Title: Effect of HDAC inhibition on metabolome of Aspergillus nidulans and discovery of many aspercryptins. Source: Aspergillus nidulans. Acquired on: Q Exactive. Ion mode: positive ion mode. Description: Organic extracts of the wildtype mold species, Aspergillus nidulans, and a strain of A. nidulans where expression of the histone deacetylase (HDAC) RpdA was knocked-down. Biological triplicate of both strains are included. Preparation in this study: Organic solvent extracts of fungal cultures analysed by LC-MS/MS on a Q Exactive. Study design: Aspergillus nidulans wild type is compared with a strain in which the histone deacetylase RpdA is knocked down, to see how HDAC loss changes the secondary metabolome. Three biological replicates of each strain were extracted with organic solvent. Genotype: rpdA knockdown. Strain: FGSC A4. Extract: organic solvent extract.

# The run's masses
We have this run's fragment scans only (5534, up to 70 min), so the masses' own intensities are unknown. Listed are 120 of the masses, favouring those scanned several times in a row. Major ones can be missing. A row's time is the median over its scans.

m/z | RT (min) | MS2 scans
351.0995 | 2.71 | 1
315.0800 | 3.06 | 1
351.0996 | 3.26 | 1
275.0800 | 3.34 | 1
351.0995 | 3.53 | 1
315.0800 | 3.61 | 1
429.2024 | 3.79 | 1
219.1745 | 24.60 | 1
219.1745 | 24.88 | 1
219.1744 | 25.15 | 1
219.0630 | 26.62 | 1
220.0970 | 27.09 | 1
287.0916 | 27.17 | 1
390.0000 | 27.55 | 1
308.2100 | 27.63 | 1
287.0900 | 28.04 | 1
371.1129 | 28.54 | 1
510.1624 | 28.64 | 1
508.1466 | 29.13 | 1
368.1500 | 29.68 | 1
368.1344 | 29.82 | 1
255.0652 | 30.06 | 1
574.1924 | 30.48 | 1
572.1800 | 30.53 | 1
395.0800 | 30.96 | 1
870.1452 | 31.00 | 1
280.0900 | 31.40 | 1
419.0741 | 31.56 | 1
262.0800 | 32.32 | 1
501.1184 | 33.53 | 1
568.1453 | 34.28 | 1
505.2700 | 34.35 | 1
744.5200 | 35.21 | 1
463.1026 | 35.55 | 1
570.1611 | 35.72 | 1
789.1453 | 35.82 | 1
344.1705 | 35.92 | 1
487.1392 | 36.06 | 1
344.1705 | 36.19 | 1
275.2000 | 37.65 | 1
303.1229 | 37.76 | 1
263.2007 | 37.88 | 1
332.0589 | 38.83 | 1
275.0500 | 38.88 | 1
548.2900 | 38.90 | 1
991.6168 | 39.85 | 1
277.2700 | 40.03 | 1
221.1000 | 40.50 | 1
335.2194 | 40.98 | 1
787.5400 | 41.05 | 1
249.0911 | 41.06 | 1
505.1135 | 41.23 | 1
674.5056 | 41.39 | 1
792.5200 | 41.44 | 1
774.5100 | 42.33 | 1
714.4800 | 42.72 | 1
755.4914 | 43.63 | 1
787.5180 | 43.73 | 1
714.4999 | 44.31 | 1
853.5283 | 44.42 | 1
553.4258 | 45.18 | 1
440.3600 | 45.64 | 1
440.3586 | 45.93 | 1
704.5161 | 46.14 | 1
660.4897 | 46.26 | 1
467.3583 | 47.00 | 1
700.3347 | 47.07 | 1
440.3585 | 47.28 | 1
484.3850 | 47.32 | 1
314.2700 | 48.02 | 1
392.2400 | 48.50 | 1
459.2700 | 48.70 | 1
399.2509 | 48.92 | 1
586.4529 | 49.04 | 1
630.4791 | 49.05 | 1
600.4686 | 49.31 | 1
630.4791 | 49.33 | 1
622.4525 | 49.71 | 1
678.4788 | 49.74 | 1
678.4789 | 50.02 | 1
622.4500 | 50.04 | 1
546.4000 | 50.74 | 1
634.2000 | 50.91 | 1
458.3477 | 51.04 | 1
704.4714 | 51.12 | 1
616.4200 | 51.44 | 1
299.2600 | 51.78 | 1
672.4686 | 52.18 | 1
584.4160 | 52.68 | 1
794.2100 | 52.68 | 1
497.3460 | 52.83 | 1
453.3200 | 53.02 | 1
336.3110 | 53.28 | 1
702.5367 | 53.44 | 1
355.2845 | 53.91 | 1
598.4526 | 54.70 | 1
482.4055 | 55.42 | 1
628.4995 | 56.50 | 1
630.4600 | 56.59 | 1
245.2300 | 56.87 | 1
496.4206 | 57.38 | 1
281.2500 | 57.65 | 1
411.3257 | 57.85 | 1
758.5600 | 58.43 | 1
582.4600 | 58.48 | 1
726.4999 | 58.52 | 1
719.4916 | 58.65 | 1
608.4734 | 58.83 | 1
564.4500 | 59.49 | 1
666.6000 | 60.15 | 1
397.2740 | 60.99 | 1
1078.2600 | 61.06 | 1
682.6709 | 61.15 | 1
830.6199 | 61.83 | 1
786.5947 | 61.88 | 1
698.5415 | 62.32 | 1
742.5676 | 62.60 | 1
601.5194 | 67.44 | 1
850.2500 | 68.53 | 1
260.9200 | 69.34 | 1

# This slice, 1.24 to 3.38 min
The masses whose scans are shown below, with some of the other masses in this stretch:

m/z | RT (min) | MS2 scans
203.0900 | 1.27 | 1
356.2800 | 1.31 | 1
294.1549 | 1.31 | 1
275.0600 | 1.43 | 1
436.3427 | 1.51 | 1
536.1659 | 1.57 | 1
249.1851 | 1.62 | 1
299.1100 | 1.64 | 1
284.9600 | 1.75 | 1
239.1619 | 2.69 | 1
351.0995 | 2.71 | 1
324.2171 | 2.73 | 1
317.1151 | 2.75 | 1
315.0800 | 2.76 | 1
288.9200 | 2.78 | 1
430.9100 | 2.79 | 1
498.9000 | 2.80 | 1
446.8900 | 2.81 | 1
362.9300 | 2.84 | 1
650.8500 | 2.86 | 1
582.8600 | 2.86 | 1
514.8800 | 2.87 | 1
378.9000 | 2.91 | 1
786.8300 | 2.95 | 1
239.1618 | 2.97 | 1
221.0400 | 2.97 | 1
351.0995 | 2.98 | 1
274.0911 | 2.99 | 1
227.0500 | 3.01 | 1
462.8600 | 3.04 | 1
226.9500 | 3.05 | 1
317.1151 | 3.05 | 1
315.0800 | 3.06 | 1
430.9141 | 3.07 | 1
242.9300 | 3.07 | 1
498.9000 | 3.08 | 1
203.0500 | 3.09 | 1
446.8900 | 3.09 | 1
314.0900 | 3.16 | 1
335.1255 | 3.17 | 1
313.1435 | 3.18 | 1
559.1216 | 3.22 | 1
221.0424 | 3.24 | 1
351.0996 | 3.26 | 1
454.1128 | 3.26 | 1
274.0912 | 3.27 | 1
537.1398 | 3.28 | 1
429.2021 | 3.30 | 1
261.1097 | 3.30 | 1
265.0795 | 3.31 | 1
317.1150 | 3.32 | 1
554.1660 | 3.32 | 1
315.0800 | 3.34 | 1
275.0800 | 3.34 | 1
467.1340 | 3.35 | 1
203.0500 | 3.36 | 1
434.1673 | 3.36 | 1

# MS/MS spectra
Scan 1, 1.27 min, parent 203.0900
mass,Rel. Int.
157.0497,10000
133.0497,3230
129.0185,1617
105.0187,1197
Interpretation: Mass differences fit C2H6O to 157.0497. Fragments with one fitting formula: 105.0187 C3H5O4+.

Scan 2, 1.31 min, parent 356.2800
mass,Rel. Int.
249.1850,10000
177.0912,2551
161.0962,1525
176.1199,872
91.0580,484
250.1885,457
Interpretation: C20H38NO4+; most likely C20H34O4 as [M+NH4]+. No structure assigned. Some main peaks are unassigned, so the spectrum may be mixed.

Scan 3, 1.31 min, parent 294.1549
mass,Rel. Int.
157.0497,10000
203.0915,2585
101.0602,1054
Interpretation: [M+NH4]+ of C12H20O7; probably Triethyl citrate, CCOC(=O)CC(O)(CC(=O)OCC)C(=O)OCC or a near isomer. Likely class: Carboxylic acids and derivatives.
Chance of each structure for C12H20O7 [M+NH4]+: Triethyl citrate, CCOC(=O)CC(O)(CC(=O)OCC)C(=O)OCC: 0.43; something else: 0.57
Peak assignments: 101.0602 C5H9O2+; 157.0497 C7H9O4+; 203.0915 C9H15O5+

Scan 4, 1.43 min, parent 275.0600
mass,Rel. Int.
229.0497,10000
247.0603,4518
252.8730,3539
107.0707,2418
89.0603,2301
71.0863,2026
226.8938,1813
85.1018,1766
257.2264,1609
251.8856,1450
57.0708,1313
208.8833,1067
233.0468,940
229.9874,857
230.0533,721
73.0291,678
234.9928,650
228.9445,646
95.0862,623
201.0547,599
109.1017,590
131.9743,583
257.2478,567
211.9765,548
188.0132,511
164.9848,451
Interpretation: Fragments with one fitting formula: 109.1017 C8H13+, 107.0707 C4H11O3+, 95.0862 C7H11+, 89.0603 C4H9O2+, 85.1018 C6H13+, 73.0291 C3H5O2+, 71.0863 C5H11+, 57.0708 C4H9+. Commonly read as 89.0603 (polyethylene glycol unit), though other structures fit.

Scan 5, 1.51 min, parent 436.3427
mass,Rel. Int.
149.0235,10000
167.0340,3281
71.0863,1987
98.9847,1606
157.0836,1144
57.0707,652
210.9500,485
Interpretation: C26H46NO4+; most likely C26H42O4 as [M+NH4]+. No structure assigned. Likely class: Benzene and substituted derivatives.
Chance of each structure for C26H42O4 [M+NH4]+: Dinonyl phthalate, CCCCCCCCCOC(=O)c1ccccc1C(=O)OCCCCCCCCC: 0.11; Octyl decyl phthalate, CCCCCCCCCCOC(=O)c1ccccc1C(=O)OCCCCCCCC: 0.05; 1-O-heptyl 2-O-undecyl benzene-1,2-dicarboxylate, CCCCCCCCCCCOC(=O)c1ccccc1C(=O)OCCCCCCC: 0.04; bis(2-ethylheptyl) benzene-1,2-dicarboxylate, CCCCCC(CC)COC(=O)c1ccccc1C(=O)OCC(CC)CCCCC: 0.03; something else: 0.77
Peak assignments: 57.0707 C4H9+; 71.0863 C5H11+; 149.0235 C8H5O3+; 167.0340 C8H7O4+

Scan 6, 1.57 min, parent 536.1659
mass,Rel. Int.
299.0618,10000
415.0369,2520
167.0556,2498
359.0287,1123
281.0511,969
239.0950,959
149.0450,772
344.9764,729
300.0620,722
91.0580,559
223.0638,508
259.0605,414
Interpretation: Likely siloxane background ion.

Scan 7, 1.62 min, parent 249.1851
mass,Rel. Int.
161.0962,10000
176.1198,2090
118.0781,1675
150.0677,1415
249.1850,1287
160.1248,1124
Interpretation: Ion formula C16H25O2+; adduct and structure open.
Peak assignments: 118.0781 C9H10+•; 150.0677 C9H10O2+•; 160.1248 C12H16+•; 161.0962 C11H13O+; 176.1198 C12H16O+•; 249.1850 precursor

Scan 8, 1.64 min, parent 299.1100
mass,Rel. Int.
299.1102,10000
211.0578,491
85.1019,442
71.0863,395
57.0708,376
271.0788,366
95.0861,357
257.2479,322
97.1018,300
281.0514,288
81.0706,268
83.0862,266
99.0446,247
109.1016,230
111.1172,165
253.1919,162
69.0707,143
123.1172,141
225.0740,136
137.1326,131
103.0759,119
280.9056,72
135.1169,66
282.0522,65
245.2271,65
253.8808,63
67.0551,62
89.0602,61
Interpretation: [M+Na]+ of C12H20O7; probably Triethyl citrate, CCOC(=O)CC(O)(CC(=O)OCC)C(=O)OCC or a near isomer.
Chance of each structure for C12H20O7 [M+Na]+: Triethyl citrate, CCOC(=O)CC(O)(CC(=O)OCC)C(=O)OCC: 0.29; something else: 0.71
Peak assignments: 57.0708 C4H9+; 67.0551 C5H7+; 69.0707 C5H9+; 71.0863 C5H11+; 81.0706 C6H9+; 83.0862 C6H11+; 85.1019 C6H13+; 89.0602 C4H9O2+; 95.0861 C7H11+; 97.1018 C7H13+; 99.0446 C5H7O2+; 103.0759 C5H11O2+; 109.1016 C8H13+; 111.1172 C8H15+; 123.1172 C9H15+; 135.1169 C10H15+; 137.1326 C10H17+; 211.0578 C8H12NaO5+; 225.0740 C9H14NaO5+; 271.0788 C10H16NaO7+; 299.1102 precursor

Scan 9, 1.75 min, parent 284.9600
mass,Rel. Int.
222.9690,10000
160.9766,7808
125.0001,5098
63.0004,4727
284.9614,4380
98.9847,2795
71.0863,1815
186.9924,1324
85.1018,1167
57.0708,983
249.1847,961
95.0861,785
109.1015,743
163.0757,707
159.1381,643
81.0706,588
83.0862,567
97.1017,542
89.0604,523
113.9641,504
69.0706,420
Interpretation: C6H13Cl3O4P+; most likely C6H12Cl3O4P as [M+H]+. No structure assigned.
Chance of each structure for C6H12Cl3O4P [M+H]+: Tris(2-chloroethyl) phosphate, O=P(OCCCl)(OCCCl)OCCCl: 0.24; something else: 0.76
Peak assignments: 57.0708 C4H9+; 69.0706 C5H9+; 71.0863 C5H11+; 81.0706 C6H9+; 83.0862 C6H11+; 85.1018 C6H13+; 284.9614 precursor

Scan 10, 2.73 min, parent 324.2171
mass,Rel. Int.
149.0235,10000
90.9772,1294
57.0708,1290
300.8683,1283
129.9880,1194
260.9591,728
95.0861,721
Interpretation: Ion formula C18H30NO4+; adduct and structure open. Likely class: Benzene and substituted derivatives.
Peak assignments: 57.0708 C4H9+; 95.0861 C7H11+; 149.0235 C8H5O3+

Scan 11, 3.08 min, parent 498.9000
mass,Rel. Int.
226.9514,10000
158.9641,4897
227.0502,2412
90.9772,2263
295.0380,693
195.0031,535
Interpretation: Likely salt cluster ion.

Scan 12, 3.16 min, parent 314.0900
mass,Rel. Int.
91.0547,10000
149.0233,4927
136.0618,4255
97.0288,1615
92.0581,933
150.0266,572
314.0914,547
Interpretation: [M+H]+ of C11H15N5O4S; best candidate, uncertain: 5'-Deoxy-5'-(methylsulfinyl)adenosine, C[S+]([O-])CC1OC(n2cnc3c(N)ncnc32)C(O)C1O.
Chance of each structure for C11H15N5O4S [M+H]+: 5'-Deoxy-5'-(methylsulfinyl)adenosine, C[S+]([O-])CC1OC(n2cnc3c(N)ncnc32)C(O)C1O: 0.61; something else: 0.39
Peak assignments: 91.0547 C7H7+; 97.0288 C5H5O2+; 149.0233 C8H5O3+; 314.0914 precursor

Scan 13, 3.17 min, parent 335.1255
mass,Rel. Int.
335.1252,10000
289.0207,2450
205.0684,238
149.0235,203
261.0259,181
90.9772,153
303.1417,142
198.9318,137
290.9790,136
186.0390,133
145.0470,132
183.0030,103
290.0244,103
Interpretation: Ion formula C19H20NaO4+; adduct and structure open. Another ion of the same compound would help confirm this.

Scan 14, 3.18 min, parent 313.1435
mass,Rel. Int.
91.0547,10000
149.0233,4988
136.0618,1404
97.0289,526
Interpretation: Ion formula C19H21O4+; adduct and structure open. Likely class: Benzene and substituted derivatives.
Peak assignments: 91.0547 C7H7+; 97.0289 C5H5O2+; 149.0233 C8H5O3+

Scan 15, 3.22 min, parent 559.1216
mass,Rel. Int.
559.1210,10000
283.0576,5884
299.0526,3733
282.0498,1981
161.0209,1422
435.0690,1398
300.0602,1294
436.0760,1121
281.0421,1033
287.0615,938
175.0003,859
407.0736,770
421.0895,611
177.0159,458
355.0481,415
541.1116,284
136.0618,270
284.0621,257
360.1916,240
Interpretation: C28H24NaO11+; most likely C28H24O11 as [M+Na]+. No structure assigned. Another ion of the same compound would help confirm this.
Peak assignments: 161.0209 C7H6NaO3+; 175.0003 C7H4NaO4+; 177.0159 C7H6NaO4+; 281.0421 C14H10NaO5+; 282.0498 C14H11NaO5+•; 283.0576 C14H12NaO5+; 287.0615 C8H15O11+; 299.0526 C14H12NaO6+; 300.0602 C14H13NaO6+•; 407.0736 C20H16NaO8+; 421.0895 C21H18NaO8+; 435.0690 C21H16NaO9+; 436.0760 C21H17NaO9+•; 541.1116 C28H22NaO10+; 559.1210 precursor

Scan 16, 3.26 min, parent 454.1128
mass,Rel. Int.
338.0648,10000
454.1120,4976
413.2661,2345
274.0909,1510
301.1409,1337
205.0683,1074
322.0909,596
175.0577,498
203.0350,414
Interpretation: Ranked ion formulas (unconfirmed): C15H24N3O11S+, score 0.10.

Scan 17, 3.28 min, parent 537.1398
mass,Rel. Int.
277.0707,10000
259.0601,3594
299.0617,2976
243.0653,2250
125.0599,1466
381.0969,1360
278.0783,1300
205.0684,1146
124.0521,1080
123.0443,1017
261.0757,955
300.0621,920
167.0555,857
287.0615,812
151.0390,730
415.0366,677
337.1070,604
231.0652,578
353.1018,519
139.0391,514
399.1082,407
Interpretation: C28H25O11+; most likely C28H24O11 as [M+H]+. No structure assigned.
Peak assignments: 123.0443 C7H7O2+; 124.0521 C7H8O2+•; 125.0599 C7H9O2+; 139.0391 C7H7O3+; 151.0390 C8H7O3+; 167.0555 C5H11O6+; 231.0652 C13H11O4+; 243.0653 C14H11O4+; 259.0601 C14H11O5+; 261.0757 C14H13O5+; 277.0707 C14H13O6+; 278.0783 C14H14O6+•; 287.0615 C8H15O11+; 299.0617 C9H15O11+; 337.1070 C20H17O5+; 353.1018 C20H17O6+; 381.0969 C21H17O7+; 399.1082 C21H19O8+

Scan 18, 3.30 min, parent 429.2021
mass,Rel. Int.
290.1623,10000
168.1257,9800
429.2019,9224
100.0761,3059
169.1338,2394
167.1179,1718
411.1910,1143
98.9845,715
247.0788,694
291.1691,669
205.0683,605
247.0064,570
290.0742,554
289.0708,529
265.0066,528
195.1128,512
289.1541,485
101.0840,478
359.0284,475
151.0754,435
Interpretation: Ranked ion formulas (unconfirmed): C23H29N2O6+, score 0.80. If right, neutral C23H28N2O6, [M+H]+. If C23H29N2O6+: fragments: 411.1910 C23H27N2O5+, 289.0708 C15H13O6+, 195.1128 C10H15N2O2+, 169.1338 C9H17N2O+, 167.1179 C9H15N2O+, 151.0754 C9H11O2+, 100.0761 C5H10NO+.

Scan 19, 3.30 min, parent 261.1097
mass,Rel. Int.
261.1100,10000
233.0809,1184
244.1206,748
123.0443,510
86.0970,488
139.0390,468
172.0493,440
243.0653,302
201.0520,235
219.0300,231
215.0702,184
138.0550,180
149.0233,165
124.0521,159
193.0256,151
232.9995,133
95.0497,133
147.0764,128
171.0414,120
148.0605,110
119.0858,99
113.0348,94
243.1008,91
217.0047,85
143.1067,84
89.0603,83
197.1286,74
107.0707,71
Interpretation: Fragments with one fitting formula: 147.0764 C5H11N2O3+, 123.0443 C7H7O2+, 119.0858 C9H11+, 113.0348 C4H5N2O2+, 107.0707 C4H11O3+, 95.0497 C6H7O+, 89.0603 C4H9O2+, 86.0970 C5H12N+. Commonly read as 86.0970 (leucine or isoleucine immonium), though other structures fit.

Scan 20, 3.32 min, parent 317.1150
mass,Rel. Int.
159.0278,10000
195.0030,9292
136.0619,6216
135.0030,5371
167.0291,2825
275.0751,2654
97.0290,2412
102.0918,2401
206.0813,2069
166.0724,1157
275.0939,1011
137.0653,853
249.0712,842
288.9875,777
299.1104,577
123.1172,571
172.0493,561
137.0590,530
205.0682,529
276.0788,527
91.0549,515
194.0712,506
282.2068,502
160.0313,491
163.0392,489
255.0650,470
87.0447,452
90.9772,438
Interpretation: Fragments with one fitting formula: 123.1172 C9H15+, 102.0918 C5H12NO+, 97.0290 C5H5O2+, 91.0549 C7H7+.

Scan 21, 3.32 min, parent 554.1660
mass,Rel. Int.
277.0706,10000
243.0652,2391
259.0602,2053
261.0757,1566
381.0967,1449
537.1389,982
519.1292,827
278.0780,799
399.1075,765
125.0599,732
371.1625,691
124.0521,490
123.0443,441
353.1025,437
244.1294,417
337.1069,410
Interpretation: Best ion formula, uncertain: C28H28NO11+. Another ion of the same compound would help confirm this.
Peak assignments: 123.0443 C7H7O2+; 125.0599 C7H9O2+; 243.0652 C14H11O4+; 259.0602 C14H11O5+; 261.0757 C14H13O5+; 277.0706 C14H13O6+; 337.1069 C20H17O5+; 353.1025 C20H17O6+; 381.0967 C21H17O7+; 399.1075 C21H19O8+; 519.1292 C28H23O10+; 537.1389 C28H25O11+

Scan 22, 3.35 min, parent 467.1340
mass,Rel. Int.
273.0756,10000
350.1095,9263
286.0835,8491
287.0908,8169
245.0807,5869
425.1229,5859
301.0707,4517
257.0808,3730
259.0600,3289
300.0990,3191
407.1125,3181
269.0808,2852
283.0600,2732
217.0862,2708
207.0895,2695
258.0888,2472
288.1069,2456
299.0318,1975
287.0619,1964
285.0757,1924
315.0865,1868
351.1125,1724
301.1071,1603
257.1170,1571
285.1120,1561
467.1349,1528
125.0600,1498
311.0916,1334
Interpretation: Ion formula C25H23O9+; adduct and structure open.
Peak assignments: 125.0600 C7H9O2+; 217.0862 C13H13O3+; 245.0807 C14H13O4+; 257.0808 C15H13O4+; 257.1170 C16H17O3+; 258.0888 C15H14O4+•; 259.0600 C14H11O5+; 269.0808 C16H13O4+; 273.0756 C15H13O5+; 283.0600 C16H11O5+; 285.0757 C16H13O5+; 285.1120 C17H17O4+; 286.0835 C16H14O5+•; 300.0990 C17H16O5+•; 301.0707 C16H13O6+; 301.1071 C17H17O5+; 311.0916 C18H15O5+; 315.0865 C17H15O6+; 407.1125 C23H19O7+; 425.1229 C23H21O8+; 467.1349 precursor

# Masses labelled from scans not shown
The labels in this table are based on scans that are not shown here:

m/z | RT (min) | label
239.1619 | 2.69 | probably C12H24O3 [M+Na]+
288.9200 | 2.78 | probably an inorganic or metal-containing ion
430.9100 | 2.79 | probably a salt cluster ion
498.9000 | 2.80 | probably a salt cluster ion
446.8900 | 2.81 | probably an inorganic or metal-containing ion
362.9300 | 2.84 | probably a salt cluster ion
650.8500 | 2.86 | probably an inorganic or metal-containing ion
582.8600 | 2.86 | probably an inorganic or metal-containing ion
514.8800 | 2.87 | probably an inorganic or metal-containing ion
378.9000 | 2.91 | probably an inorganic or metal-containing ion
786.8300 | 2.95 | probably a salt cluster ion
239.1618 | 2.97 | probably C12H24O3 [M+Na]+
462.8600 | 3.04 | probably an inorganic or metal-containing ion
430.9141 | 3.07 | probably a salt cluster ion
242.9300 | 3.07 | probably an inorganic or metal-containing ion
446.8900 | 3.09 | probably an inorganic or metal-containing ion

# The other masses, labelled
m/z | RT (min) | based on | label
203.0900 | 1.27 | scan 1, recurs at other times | no label (perhaps background, or a peak's tail)
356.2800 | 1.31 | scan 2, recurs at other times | probably C20H34O4 [M+NH4]+ (the spectrum may be mixed) (perhaps background, or a peak's tail)
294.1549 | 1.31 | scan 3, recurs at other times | likely Triethyl citrate or an isomer, C12H20O7 [M+NH4]+, usually a lab contaminant (perhaps background, or a peak's tail)
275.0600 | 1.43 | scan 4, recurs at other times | no label (perhaps background, or a peak's tail)
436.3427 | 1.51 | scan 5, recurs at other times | probably C26H42O4 [M+NH4]+ (perhaps background, or a peak's tail)
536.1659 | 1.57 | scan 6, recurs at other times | probably a siloxane background ion (perhaps background, or a peak's tail)
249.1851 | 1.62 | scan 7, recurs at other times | C16H25O2+ (perhaps background, or a peak's tail)
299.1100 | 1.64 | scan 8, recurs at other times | likely Triethyl citrate or an isomer, C12H20O7 [M+Na]+, usually a lab contaminant (perhaps background, or a peak's tail)
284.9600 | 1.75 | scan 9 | probably C6H12Cl3O4P [M+H]+
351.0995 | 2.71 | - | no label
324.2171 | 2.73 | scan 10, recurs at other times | C18H30NO4+ (perhaps background, or a peak's tail)
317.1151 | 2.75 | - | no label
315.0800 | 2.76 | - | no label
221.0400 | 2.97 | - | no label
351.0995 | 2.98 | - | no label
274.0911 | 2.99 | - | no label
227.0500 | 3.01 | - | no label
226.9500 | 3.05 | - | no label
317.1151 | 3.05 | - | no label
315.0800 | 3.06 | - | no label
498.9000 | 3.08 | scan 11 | probably a salt cluster ion
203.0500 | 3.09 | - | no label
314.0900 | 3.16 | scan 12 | tentatively 5'-Deoxy-5'-(methylsulfinyl)adenosine, C11H15N5O4S [M+H]+
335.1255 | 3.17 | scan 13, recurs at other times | probably C19H20NaO4+ (perhaps background, or a peak's tail)
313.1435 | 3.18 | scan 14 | C19H21O4+
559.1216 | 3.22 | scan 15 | probably C28H24O11 [M+Na]+
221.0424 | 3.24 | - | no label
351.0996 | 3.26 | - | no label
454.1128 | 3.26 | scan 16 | no label
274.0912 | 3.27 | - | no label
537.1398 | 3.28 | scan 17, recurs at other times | probably C28H24O11 [M+H]+ (perhaps background, or a peak's tail)
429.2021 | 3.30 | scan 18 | no label
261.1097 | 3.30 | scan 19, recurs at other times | no label (perhaps background, or a peak's tail)
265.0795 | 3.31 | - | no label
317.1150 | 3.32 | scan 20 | no label
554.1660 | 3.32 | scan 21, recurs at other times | tentatively C28H28NO11+ (perhaps background, or a peak's tail)
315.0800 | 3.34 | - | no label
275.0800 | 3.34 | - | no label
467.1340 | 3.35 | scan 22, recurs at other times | C25H23O9+ (perhaps background, or a peak's tail)
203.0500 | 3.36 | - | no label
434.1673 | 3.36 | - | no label